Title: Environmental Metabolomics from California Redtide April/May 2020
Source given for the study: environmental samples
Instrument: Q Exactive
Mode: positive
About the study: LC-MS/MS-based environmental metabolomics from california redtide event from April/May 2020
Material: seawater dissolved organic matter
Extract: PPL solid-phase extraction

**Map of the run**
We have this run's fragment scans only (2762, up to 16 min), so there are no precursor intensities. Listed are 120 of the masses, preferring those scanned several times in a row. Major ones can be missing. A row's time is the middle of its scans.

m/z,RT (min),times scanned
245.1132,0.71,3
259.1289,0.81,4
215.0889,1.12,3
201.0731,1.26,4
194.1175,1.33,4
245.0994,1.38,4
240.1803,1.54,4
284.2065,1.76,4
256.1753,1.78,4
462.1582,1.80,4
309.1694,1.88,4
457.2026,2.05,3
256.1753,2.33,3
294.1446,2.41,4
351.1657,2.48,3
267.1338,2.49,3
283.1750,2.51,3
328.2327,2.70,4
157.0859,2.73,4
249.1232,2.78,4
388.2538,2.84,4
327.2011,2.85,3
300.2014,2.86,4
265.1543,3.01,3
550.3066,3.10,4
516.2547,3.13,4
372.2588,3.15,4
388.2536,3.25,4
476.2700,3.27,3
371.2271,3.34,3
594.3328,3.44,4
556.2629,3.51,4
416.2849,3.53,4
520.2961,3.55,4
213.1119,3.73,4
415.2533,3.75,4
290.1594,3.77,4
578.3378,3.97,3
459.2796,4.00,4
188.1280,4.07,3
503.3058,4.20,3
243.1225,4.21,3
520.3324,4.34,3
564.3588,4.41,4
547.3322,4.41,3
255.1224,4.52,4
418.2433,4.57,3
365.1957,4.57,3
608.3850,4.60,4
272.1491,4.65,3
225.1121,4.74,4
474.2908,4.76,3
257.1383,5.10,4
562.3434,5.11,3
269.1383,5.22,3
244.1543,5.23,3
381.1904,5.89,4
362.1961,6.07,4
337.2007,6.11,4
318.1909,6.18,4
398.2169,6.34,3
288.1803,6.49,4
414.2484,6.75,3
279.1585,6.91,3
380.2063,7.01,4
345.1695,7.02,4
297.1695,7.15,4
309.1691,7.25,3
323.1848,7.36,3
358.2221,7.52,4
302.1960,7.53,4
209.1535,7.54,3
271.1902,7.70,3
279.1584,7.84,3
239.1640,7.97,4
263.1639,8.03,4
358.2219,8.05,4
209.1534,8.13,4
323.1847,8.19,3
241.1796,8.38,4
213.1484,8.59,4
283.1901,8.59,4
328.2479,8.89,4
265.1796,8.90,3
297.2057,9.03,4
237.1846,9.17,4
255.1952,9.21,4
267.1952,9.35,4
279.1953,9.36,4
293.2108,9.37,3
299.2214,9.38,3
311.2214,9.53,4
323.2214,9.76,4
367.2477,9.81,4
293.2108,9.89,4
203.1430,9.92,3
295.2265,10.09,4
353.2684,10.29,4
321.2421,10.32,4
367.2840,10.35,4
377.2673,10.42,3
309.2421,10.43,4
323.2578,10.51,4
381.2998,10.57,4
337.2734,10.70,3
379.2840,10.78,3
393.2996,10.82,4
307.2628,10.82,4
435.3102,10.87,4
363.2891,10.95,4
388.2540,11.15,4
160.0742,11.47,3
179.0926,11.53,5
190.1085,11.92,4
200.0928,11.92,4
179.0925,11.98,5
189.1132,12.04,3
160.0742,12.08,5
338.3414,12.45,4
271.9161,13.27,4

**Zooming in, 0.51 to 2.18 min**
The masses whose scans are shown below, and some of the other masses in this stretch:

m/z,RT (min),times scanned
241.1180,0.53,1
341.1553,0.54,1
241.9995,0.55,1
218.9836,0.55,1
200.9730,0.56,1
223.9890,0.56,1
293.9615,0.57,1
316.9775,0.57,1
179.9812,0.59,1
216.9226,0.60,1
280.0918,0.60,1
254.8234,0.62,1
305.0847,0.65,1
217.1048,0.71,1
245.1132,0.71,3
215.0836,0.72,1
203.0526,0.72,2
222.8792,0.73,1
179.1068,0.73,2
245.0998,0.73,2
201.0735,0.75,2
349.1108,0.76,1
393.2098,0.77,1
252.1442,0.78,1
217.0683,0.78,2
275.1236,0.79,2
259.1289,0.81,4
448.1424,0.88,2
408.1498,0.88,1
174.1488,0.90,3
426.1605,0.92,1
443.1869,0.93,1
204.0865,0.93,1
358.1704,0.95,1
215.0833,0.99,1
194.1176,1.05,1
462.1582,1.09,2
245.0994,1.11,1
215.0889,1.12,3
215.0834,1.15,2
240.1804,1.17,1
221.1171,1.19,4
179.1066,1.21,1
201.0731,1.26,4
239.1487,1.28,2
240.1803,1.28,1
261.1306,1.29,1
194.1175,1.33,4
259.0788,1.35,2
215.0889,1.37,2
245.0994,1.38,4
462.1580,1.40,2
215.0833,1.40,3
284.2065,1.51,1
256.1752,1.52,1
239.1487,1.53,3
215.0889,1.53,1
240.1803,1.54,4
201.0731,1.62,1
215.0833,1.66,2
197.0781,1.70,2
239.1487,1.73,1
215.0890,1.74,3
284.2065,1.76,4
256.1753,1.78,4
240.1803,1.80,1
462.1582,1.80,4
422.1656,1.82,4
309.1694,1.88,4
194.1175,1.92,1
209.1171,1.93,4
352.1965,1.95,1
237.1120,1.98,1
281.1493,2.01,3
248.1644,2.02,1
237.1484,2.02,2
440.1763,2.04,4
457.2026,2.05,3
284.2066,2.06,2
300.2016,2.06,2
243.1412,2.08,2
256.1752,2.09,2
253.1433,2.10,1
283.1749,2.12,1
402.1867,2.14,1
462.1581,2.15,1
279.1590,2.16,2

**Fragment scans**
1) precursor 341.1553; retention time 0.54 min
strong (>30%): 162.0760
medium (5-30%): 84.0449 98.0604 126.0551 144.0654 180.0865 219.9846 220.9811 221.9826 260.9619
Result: C12H25N2O9+; most likely C12H24N2O9 as [M+H]+. No structure assigned. Estimated probability 0.98.
Peak formulas, by exact mass: 84.0449: C4H6NO+; 98.0604: C5H8NO+; 126.0551: C6H8NO2+; 144.0654: C6H10NO3+; 162.0760: C6H12NO4+; 180.0865: C6H14NO5+

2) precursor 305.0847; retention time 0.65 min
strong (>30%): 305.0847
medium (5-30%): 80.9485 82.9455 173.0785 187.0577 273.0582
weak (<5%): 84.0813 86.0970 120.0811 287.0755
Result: Precursor loses H2O to 287.0755, CH4O to 273.0582. Low-mass fragments fit 86.0970 C5H12N+, 84.0813 C5H10N+. Commonly read as 86.0970 (leucine or isoleucine immonium), 84.0813 (lysine or pipecolate immonium), though other structures fit.

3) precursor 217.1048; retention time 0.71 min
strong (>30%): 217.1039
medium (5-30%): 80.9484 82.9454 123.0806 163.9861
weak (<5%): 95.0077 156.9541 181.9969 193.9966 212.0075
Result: Reads as inorganic or metal-containing ion. A better scan would help confirm this. Estimated probability 0.78.

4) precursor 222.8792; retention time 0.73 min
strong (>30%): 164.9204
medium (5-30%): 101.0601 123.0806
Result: No annotation.

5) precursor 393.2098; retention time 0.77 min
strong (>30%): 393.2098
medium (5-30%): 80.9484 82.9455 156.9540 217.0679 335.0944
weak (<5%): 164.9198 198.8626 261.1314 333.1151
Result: No confident match or formula.

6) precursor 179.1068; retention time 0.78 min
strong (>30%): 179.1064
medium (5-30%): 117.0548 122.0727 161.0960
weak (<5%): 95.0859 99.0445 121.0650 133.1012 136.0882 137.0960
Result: C11H15O2+; most likely C11H14O2 as [M+H]+. No structure assigned. Estimated probability 0.87.
Peak formulas, by exact mass: 95.0859: C7H11+ loss of C4H4O2; 99.0445: C5H7O2+ loss of C6H8; 121.0650: C8H9O+ loss of C3H6O; 122.0727: C8H10O+•; 136.0882: C9H12O+•; 161.0960: C11H13O+ loss of H2O; 179.1064: precursor
Chance of each structure for C11H14O2 [M+H]+: CC12CCC(=O)C=C1CCCC2=O 9%; 4,7a-dimethyl-2,3,6,7-tetrahydroindene-1,5-dione, CC1=C2CCC(=O)C2(C)CCC1=O 4%; 5-acetyl-4,6,6-trimethylcyclohexa-2,4-dien-1-one, CC(=O)C1=C(C)C=CC(=O)C1(C)C 3%; other 84%

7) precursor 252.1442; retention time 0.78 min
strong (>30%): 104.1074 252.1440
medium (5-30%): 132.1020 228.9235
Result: C10H22NO6+; most likely C10H22NO6 as [M]+. No structure assigned. Estimated probability 0.79.
Peak formulas, by exact mass: 104.1074: C5H14NO+; 132.1020: C6H14NO2+; 252.1440: precursor
Chance of each structure for C10H22NO6 [M]+: C[N+](C)(C)CCOC(=O)C(O)C(O)C(O)CO (in silico) 20%; other 80%

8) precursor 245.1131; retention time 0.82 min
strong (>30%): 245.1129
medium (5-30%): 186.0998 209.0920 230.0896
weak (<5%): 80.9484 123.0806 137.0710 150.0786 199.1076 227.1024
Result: [M+H]+ of C10H16N2O5, probably Palythine, COC1=C(NCC(=O)O)CC(O)(CO)CC1=N. Estimated probability 0.79.
Peak formulas, by exact mass: 137.0710: C7H9N2O+; 199.1076: C9H15N2O3+ loss of CH2O2; 209.0920: C10H13N2O3+ loss of 2 H2O; 227.1024: C10H15N2O4+ loss of H2O; 230.0896: C9H14N2O5+•; 245.1129: precursor
Chance of each structure for C10H16N2O5 [M+H]+: Palythine, COC1=C(NCC(=O)O)CC(O)(CO)CC1=N 79%; other 21%

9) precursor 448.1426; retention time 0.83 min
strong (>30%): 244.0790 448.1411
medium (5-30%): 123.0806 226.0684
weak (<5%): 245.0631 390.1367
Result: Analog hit: N-Acetylmuramic Acid | CC(=O)NC1C(O)OC(CO)C(O)C1OC(C)C(=O)O | [M+Na]+ | delta +132.0423 | +C5H8O4. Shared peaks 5, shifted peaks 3. That gives C16H27NO12 ([M+Na]+). The formula is firmer than the structure.
Peak formulas, by exact mass: 226.0684: C8H13NNaO5+; 244.0790: C8H15NNaO6+; 245.0631: C8H14NaO7+; 448.1411: precursor

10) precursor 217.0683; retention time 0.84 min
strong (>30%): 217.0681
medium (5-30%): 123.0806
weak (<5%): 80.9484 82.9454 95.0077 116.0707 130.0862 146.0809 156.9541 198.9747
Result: Ion formula probably C7H14NaO6+. A better scan would help confirm this.

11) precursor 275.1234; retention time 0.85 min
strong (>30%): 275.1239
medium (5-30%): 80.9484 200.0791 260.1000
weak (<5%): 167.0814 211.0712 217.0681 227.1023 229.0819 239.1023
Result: C11H19N2O6+; most likely C11H18N2O6 as [M+H]+. No structure assigned. A better scan would help confirm this. Estimated probability 0.91.
Peak formulas, by exact mass: 167.0814: C8H11N2O2+; 200.0791: C8H12N2O4+•; 211.0712: C9H11N2O4+; 227.1023: C10H15N2O4+ loss of CH4O2; 229.0819: C9H13N2O5+ loss of C2H6O; 239.1023: C11H15N2O4+ loss of 2 H2O; 260.1000: C10H16N2O6+•; 275.1239: precursor

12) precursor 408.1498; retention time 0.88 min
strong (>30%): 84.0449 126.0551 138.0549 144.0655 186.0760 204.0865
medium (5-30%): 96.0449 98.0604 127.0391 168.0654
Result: Ion formula C16H26NO11+; adduct and structure open. Estimated probability 0.99.
Peak formulas, by exact mass: 84.0449: C4H6NO+; 96.0449: C5H6NO+; 98.0604: C5H8NO+; 126.0551: C6H8NO2+; 127.0391: C6H7O3+; 138.0549: C7H8NO2+; 144.0655: C6H10NO3+; 168.0654: C8H10NO3+; 186.0760: C8H12NO4+; 204.0865: C8H14NO5+

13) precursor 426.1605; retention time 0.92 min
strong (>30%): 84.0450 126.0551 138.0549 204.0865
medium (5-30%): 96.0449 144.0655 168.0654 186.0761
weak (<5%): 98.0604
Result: Comes out with scan 9, and together they fit one molecule, C16H27NO12, as [M+Na]+ there and [M+H]+ here. The ion is then C16H28NO12+.
Peak formulas, by exact mass: 84.0450: C4H6NO+; 96.0449: C5H6NO+; 98.0604: C5H8NO+; 126.0551: C6H8NO2+; 138.0549: C7H8NO2+; 144.0655: C6H10NO3+; 168.0654: C8H10NO3+; 186.0761: C8H12NO4+; 204.0865: C8H14NO5+

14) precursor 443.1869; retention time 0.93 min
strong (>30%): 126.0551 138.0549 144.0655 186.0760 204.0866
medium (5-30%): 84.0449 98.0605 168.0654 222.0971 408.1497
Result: Appears at about the same time as scan 9, and the two masses fit one molecule, C16H27NO12, as [M+Na]+ there and [M+NH4]+ here. That would make the ion C16H31N2O12+.
Peak formulas, by exact mass: 84.0449: C4H6NO+; 98.0605: C5H8NO+; 126.0551: C6H8NO2+; 138.0549: C7H8NO2+; 144.0655: C6H10NO3+; 168.0654: C8H10NO3+; 186.0760: C8H12NO4+; 204.0866: C8H14NO5+; 222.0971: C8H16NO6+

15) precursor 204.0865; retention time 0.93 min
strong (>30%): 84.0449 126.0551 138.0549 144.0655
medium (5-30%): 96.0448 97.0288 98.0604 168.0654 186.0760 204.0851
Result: Ion formula C8H14NO5+; adduct and structure open. Estimated probability 1.00. Likely class: Organooxygen compounds.
Peak formulas, by exact mass: 84.0449: C4H6NO+; 96.0448: C5H6NO+; 97.0288: C5H5O2+; 98.0604: C5H8NO+; 126.0551: C6H8NO2+ loss of C2H6O3; 138.0549: C7H8NO2+; 144.0655: C6H10NO3+ loss of C2H4O2; 168.0654: C8H10NO3+ loss of 2 H2O; 186.0760: C8H12NO4+ loss of H2O; 204.0851: precursor

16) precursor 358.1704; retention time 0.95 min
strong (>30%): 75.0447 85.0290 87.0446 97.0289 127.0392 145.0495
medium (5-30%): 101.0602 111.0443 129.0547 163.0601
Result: C13H28NO10+; most likely C13H24O10 as [M+NH4]+. No structure assigned. Estimated probability 1.00. Likely class: Organooxygen compounds.
Peak formulas, by exact mass: 75.0447: C3H7O2+; 85.0290: C4H5O2+; 87.0446: C4H7O2+; 97.0289: C5H5O2+; 101.0602: C5H9O2+; 111.0443: C6H7O2+; 127.0392: C6H7O3+; 129.0547: C6H9O3+; 145.0495: C6H9O4+; 163.0601: C6H11O5+

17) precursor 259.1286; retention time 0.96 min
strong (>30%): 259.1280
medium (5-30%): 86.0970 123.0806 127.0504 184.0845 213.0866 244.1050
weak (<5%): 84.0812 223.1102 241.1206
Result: C11H19N2O5+; most likely C11H18N2O5 as [M+H]+. No structure assigned. Estimated probability 0.88.
Peak formulas, by exact mass: 84.0812: C5H10N+; 86.0970: C5H12N+; 127.0504: C5H7N2O2+; 184.0845: C8H12N2O3+•; 213.0866: C9H13N2O4+ loss of C2H6O; 244.1050: C10H16N2O5+•; 259.1280: precursor

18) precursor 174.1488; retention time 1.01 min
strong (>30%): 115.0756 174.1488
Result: Ion formula C9H20NO2+; adduct and structure open. Estimated probability 1.00.
Peak formulas, by exact mass: 115.0756: C6H11O2+ loss of C3H9N; 174.1488: precursor
Chance of each structure for C9H20NO2 [M]+: [(2R)-2-hydroxy-4-oxohexyl]-trimethylazanium, CCC(=O)CC(O)C[N+](C)(C)C 17%; Butyrylcholine, CCCC(=O)OCC[N+](C)(C)C 5%; other 78%

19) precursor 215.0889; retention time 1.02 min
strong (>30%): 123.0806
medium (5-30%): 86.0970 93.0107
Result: Ranked ion formulas (unconfirmed): C8H16NaO5+ 0.15.

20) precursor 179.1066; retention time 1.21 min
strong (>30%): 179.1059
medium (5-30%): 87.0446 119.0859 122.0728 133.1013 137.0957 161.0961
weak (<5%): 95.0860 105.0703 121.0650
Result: C11H15O2+; most likely C11H14O2 as [M+H]+. No structure assigned. Estimated probability 0.77.
Peak formulas, by exact mass: 87.0446: C4H7O2+ loss of C7H8; 95.0860: C7H11+ loss of C4H4O2; 105.0703: C8H9+ loss of C3H6O2; 119.0859: C9H11+ loss of C2H4O2; 121.0650: C8H9O+ loss of C3H6O; 122.0728: C8H10O+•; 161.0961: C11H13O+ loss of H2O; 179.1059: precursor
Chance of each structure for C11H14O2 [M+H]+: 3-acetyl-2,4,4-trimethylcyclohexa-2,5-dien-1-one, CC(=O)C1=C(C)C(=O)C=CC1(C)C 16%; 2,6-dimethyl-6-(2-oxopropyl)cyclohexa-2,4-dien-1-one, CC(=O)CC1(C)C=CC=C(C)C1=O 10%; 5-acetyl-4,6,6-trimethylcyclohexa-2,4-dien-1-one, CC(=O)C1=C(C)C=CC(=O)C1(C)C 7%; other 67%

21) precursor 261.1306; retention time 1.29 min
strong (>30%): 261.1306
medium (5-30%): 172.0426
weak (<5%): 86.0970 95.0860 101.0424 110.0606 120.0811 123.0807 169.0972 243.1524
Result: Low-mass fragments fit 169.0972 C8H13N2O2+, 120.0811 C8H10N+, 95.0860 C7H11+.

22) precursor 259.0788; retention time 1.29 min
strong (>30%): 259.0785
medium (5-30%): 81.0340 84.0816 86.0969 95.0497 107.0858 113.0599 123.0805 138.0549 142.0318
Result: Low-mass fragments fit 138.0549 C7H8NO2+, 113.0599 C6H9O2+, 107.0858 C8H11+, 95.0497 C6H7O+, 81.0340 C5H5O+.

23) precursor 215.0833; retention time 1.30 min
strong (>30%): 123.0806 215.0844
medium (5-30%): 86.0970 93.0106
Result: Ranked ion formulas (unconfirmed): C11H16ClO2+ 0.43.

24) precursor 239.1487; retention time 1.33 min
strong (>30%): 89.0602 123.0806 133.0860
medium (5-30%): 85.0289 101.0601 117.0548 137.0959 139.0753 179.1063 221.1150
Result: [M+H]+ of C10H22O6; best candidate, uncertain: pentaethylene glycol, OCCOCCOCCOCCOCCO. Estimated probability 0.60.
Peak formulas, by exact mass: 85.0289: C4H5O2+; 89.0602: C4H9O2+; 101.0601: C5H9O2+; 117.0548: C5H9O3+; 139.0753: C8H11O2+
Chance of each structure for C10H22O6 [M+H]+: pentaethylene glycol, OCCOCCOCCOCCOCCO 60%; other 40%

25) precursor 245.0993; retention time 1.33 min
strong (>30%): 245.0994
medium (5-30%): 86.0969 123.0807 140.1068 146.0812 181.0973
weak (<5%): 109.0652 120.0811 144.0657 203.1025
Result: Low-mass fragments fit 140.1068 C8H14NO+, 120.0811 C8H10N+, 109.0652 C7H9O+. Commonly read as 120.0811 (phenylalanine immonium), though other structures fit.

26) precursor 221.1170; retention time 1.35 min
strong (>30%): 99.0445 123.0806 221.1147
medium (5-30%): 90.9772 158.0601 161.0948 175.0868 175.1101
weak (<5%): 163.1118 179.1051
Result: Low-mass fragments fit 163.1118 C11H15O+, 99.0445 C5H7O2+.

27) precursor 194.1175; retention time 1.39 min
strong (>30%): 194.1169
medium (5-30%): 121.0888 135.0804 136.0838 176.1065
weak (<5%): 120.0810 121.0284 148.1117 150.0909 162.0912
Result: C11H16NO2+; most likely C11H15NO2 as [M+H]+. No structure assigned. Estimated probability 0.85.
Peak formulas, by exact mass: 120.0810: C8H10N+ loss of C3H6O2; 121.0284: C7H5O2+ loss of C4H11N; 148.1117: C10H14N+ loss of CH2O2; 150.0909: C9H12NO+ loss of C2H4O; 162.0912: C10H12NO+ loss of CH4O; 176.1065: C11H14NO+ loss of H2O; 194.1169: precursor

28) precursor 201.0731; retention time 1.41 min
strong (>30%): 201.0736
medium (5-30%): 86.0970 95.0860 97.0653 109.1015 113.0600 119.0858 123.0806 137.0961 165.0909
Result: Not annotated.

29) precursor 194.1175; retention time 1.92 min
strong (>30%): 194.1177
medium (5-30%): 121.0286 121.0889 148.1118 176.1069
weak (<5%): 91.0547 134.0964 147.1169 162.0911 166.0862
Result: C11H16NO2+; most likely C11H15NO2 as [M+H]+. No structure assigned. Estimated probability 0.84.
Peak formulas, by exact mass: 91.0547: C7H7+; 121.0286: C7H5O2+ loss of C4H11N; 134.0964: C9H12N+ loss of C2H4O2; 148.1118: C10H14N+ loss of CH2O2; 162.0911: C10H12NO+ loss of CH4O; 166.0862: C9H12NO2+ loss of C2H4; 176.1069: C11H14NO+ loss of H2O; 194.1177: precursor

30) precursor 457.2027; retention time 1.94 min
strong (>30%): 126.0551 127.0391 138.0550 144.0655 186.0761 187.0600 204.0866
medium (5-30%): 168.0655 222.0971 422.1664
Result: C17H33N2O12+; most likely C17H29NO12 as [M+NH4]+. No structure assigned. Estimated probability 0.93.
Peak formulas, by exact mass: 126.0551: C6H8NO2+; 127.0391: C6H7O3+; 138.0550: C7H8NO2+; 144.0655: C6H10NO3+; 168.0655: C8H10NO3+; 186.0761: C8H12NO4+; 187.0600: C8H11O5+; 204.0866: C8H14NO5+; 222.0971: C8H16NO6+; 422.1664: C17H28NO11+ loss of H2O + NH3

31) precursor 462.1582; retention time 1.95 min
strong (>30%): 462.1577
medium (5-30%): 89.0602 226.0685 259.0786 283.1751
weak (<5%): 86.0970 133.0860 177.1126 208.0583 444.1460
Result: C17H29NNaO12+; most likely C17H29NO12 as [M+Na]+. No structure assigned. Estimated probability 0.99.
Peak formulas, by exact mass: 86.0970: C5H12N+; 89.0602: C4H9O2+; 177.1126: C8H17O4+; 208.0583: C8H11NNaO4+; 226.0685: C8H13NNaO5+; 259.0786: C9H16NaO7+; 283.1751: C12H27O7+; 462.1577: precursor

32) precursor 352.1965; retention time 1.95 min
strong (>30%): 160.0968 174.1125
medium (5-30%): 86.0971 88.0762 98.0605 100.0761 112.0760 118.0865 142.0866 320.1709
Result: C15H30NO8+; most likely C15H29NO8 as [M+H]+. No structure assigned. Estimated probability 0.96.
Peak formulas, by exact mass: 86.0971: C5H12N+; 88.0762: C4H10NO+; 98.0605: C5H8NO+; 100.0761: C5H10NO+; 112.0760: C6H10NO+; 118.0865: C5H12NO2+; 142.0866: C7H12NO2+; 160.0968: C7H14NO3+; 174.1125: C8H16NO3+; 320.1709: C14H26NO7+ loss of CH4O

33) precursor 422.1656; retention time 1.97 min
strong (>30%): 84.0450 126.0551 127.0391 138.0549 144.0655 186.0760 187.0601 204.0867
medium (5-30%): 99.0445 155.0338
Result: Ion formula C17H28NO11+; adduct and structure open. Estimated probability 1.00.
Peak formulas, by exact mass: 84.0450: C4H6NO+; 99.0445: C5H7O2+; 126.0551: C6H8NO2+; 127.0391: C6H7O3+; 138.0549: C7H8NO2+; 144.0655: C6H10NO3+; 155.0338: C7H7O4+; 186.0760: C8H12NO4+; 187.0601: C8H11O5+; 204.0867: C8H14NO5+

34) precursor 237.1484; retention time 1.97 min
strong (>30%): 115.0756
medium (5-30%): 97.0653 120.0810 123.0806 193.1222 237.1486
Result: Formula only (level 4): ion C14H21O3+; adduct uncertain.
Peak formulas, by exact mass: 97.0653: C6H9O+; 115.0756: C6H11O2+; 193.1222: C12H17O2+ loss of C2H4O; 237.1486: precursor

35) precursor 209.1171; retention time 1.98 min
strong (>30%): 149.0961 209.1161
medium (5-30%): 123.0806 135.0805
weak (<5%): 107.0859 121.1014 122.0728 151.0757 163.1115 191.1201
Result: Ion formula C12H17O3+; adduct and structure open. Estimated probability 1.00.
Peak formulas, by exact mass: 107.0859: C8H11+; 151.0757: C9H11O2+ loss of C3H6O; 163.1115: C11H15O+ loss of CH2O2; 209.1161: precursor

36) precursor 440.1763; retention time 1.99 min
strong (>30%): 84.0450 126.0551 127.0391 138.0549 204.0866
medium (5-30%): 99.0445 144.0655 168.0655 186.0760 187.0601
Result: C17H30NO12+; most likely C17H29NO12 as [M+H]+. No structure assigned. Estimated probability 0.97. Likely class: Organooxygen compounds.
Peak formulas, by exact mass: 84.0450: C4H6NO+; 99.0445: C5H7O2+; 126.0551: C6H8NO2+; 127.0391: C6H7O3+; 138.0549: C7H8NO2+; 144.0655: C6H10NO3+; 168.0655: C8H10NO3+; 186.0760: C8H12NO4+; 187.0601: C8H11O5+; 204.0866: C8H14NO5+

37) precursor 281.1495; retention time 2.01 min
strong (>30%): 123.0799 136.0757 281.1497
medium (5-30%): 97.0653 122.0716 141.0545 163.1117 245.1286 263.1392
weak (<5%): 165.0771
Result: Ion formula C14H21N2O4+; adduct and structure open. Estimated probability 1.00.
Peak formulas, by exact mass: 97.0653: C6H9O+; 136.0757: C8H10NO+; 141.0545: C7H9O3+; 163.1117: C11H15O+; 245.1286: C14H17N2O2+ loss of 2 H2O; 263.1392: C14H19N2O3+ loss of H2O; 281.1497: precursor

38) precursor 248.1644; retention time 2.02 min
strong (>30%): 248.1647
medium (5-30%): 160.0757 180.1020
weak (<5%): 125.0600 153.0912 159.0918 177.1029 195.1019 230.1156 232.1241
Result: Ion formula C15H22NO2+; adduct and structure open. Estimated probability 0.98.
Peak formulas, by exact mass: 125.0600: C7H9O2+; 153.0912: C9H13O2+ loss of C6H9N; 160.0757: C10H10NO+ loss of C5H12O; 180.1020: C10H14NO2+ loss of C5H8; 248.1647: precursor

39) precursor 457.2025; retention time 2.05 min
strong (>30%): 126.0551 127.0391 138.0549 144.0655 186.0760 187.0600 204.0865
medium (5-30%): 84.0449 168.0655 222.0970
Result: C17H33N2O12+; most likely C17H29NO12 as [M+NH4]+. No structure assigned. Estimated probability 0.93.
Peak formulas, by exact mass: 84.0449: C4H6NO+; 126.0551: C6H8NO2+; 127.0391: C6H7O3+; 138.0549: C7H8NO2+; 144.0655: C6H10NO3+; 168.0655: C8H10NO3+; 186.0760: C8H12NO4+; 187.0600: C8H11O5+; 204.0865: C8H14NO5+; 222.0970: C8H16NO6+

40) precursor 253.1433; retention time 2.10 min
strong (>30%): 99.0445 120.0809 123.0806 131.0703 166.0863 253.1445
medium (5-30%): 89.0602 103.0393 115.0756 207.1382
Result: Precursor loses CH2O2 to 207.1382. Low-mass fragments fit 131.0703 C6H11O3+, 120.0809 C8H10N+, 115.0756 C6H11O2+, 103.0393 C4H7O3+, 99.0445 C5H7O2+, 89.0602 C4H9O2+. Commonly read as 120.0809 (phenylalanine immonium), 89.0602 (polyethylene glycol unit), though other structures fit.

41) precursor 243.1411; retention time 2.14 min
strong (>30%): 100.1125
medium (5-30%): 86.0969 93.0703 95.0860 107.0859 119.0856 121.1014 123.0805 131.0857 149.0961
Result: Low-mass fragments fit 107.0859 C8H11+, 95.0860 C7H11+, 93.0703 C7H9+.

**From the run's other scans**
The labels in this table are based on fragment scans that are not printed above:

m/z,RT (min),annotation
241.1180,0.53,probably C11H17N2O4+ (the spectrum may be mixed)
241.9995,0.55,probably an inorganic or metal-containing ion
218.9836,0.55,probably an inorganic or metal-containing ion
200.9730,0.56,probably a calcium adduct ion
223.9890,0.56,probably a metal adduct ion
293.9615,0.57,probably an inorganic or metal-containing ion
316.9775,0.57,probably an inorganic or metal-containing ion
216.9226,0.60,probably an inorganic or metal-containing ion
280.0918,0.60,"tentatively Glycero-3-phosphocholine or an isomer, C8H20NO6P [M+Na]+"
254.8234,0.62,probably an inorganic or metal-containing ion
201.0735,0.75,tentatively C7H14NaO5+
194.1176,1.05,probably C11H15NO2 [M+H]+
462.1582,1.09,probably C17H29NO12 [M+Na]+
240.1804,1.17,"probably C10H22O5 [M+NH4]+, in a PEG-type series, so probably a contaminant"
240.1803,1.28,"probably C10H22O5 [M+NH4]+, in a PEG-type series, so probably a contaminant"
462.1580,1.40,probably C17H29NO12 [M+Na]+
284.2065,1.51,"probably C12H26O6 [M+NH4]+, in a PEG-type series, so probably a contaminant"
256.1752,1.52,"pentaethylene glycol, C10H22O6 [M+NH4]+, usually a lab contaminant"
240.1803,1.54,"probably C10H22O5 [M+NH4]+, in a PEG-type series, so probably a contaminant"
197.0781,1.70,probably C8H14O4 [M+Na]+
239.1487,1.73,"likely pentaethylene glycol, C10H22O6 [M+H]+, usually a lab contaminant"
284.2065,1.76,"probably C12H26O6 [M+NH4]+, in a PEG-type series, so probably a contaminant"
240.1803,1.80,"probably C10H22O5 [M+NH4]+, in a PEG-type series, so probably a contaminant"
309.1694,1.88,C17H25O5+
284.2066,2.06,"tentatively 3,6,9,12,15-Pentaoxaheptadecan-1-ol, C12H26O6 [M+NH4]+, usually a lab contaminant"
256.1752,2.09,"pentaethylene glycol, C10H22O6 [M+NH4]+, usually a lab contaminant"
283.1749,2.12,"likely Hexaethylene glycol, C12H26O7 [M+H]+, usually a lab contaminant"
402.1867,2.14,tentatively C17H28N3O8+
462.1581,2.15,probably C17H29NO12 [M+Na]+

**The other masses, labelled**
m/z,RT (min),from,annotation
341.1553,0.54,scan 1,probably C12H24N2O9 [M+H]+
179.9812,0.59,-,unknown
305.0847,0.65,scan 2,unknown
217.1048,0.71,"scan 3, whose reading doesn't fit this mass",unknown
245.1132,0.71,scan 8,"likely Palythine, C10H16N2O5 [M+H]+"
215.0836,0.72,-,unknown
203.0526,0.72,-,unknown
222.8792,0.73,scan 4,unknown
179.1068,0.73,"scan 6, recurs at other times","probably C11H14O2 [M+H]+ (perhaps background, or a peak's tail)"
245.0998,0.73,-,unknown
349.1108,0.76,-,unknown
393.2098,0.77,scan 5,unknown
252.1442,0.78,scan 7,probably C10H22NO6 [M]+
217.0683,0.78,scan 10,tentatively C7H14NaO6+
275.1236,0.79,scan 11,probably C11H18N2O6 [M+H]+
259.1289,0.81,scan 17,probably C11H18N2O5 [M+H]+
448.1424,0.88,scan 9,probably C16H27NO12 [M+Na]+
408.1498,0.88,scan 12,C16H26NO11+
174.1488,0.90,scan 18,C9H20NO2+
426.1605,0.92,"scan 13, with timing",probably [M+H]+ of the molecule that gives 448.1424 (C16H27NO12)
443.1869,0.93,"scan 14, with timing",probably [M+NH4]+ of the molecule that gives 448.1424 (C16H27NO12)
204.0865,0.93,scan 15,C8H14NO5+
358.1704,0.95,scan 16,probably C13H24O10 [M+NH4]+
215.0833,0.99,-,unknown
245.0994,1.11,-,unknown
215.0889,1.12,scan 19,unknown
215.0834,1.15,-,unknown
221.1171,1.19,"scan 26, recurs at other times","unknown (perhaps background, or a peak's tail)"
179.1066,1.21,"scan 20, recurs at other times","probably C11H14O2 [M+H]+ (perhaps background, or a peak's tail)"
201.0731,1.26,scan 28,unknown
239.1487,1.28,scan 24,"tentatively pentaethylene glycol, C10H22O6 [M+H]+, usually a lab contaminant"
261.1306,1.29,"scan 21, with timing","probably [M+Na]+ of the molecule that gives 239.1487 (tentatively pentaethylene glycol), usually a lab contaminant"
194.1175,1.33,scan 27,probably C11H15NO2 [M+H]+
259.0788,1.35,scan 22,unknown
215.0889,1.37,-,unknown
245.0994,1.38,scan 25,unknown
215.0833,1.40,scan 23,unknown
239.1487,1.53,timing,"probably [M+H]+ of the molecule that gives 256.1752 (pentaethylene glycol), usually a lab contaminant"
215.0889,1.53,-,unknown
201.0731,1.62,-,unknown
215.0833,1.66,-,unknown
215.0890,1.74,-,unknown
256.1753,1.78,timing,"probably [M+NH4]+ of the molecule that gives 239.1487 (likely pentaethylene glycol), usually a lab contaminant"
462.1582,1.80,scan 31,probably C17H29NO12 [M+Na]+
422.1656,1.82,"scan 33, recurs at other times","C17H28NO11+ (perhaps background, or a peak's tail)"
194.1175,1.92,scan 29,probably C11H15NO2 [M+H]+
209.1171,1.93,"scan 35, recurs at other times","C12H17O3+ (perhaps background, or a peak's tail)"
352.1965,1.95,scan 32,probably C15H29NO8 [M+H]+
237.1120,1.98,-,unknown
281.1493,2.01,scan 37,C14H21N2O4+
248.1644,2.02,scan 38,C15H22NO2+
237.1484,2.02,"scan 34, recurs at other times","C14H21O3+ (perhaps background, or a peak's tail)"
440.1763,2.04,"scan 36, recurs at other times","probably C17H29NO12 [M+H]+ (perhaps background, or a peak's tail)"
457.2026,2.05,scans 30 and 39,probably C17H29NO12 [M+NH4]+
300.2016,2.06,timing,"probably [M+NH4]+ of the molecule that gives 283.1749 (likely Hexaethylene glycol), usually a lab contaminant"
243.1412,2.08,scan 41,unknown
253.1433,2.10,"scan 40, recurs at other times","unknown (perhaps background, or a peak's tail)"
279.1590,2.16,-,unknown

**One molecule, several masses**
- At 0.88 min, 3 masses probably come from one molecule, C16H27NO12: 448.1424 [M+Na]+, 426.1605 [M+H]+ and 443.1869 [M+NH4]+.
- At 1.28 min, 2 masses probably come from one molecule, tentatively pentaethylene glycol (C10H22O6), usually a lab contaminant: 239.1487 [M+H]+ and 261.1306 [M+Na]+.
- At 1.52 min, 2 masses probably come from one molecule, pentaethylene glycol (C10H22O6), usually a lab contaminant: 256.1752 [M+NH4]+ and 239.1487 [M+H]+.
- At 1.73 min, 2 masses probably come from one molecule, likely pentaethylene glycol (C10H22O6), usually a lab contaminant: 239.1487 [M+H]+ and 256.1753 [M+NH4]+.
- At 2.12 min, 2 masses probably come from one molecule, likely Hexaethylene glycol (C12H26O7), usually a lab contaminant: 283.1749 [M+H]+ and 300.2016 [M+NH4]+.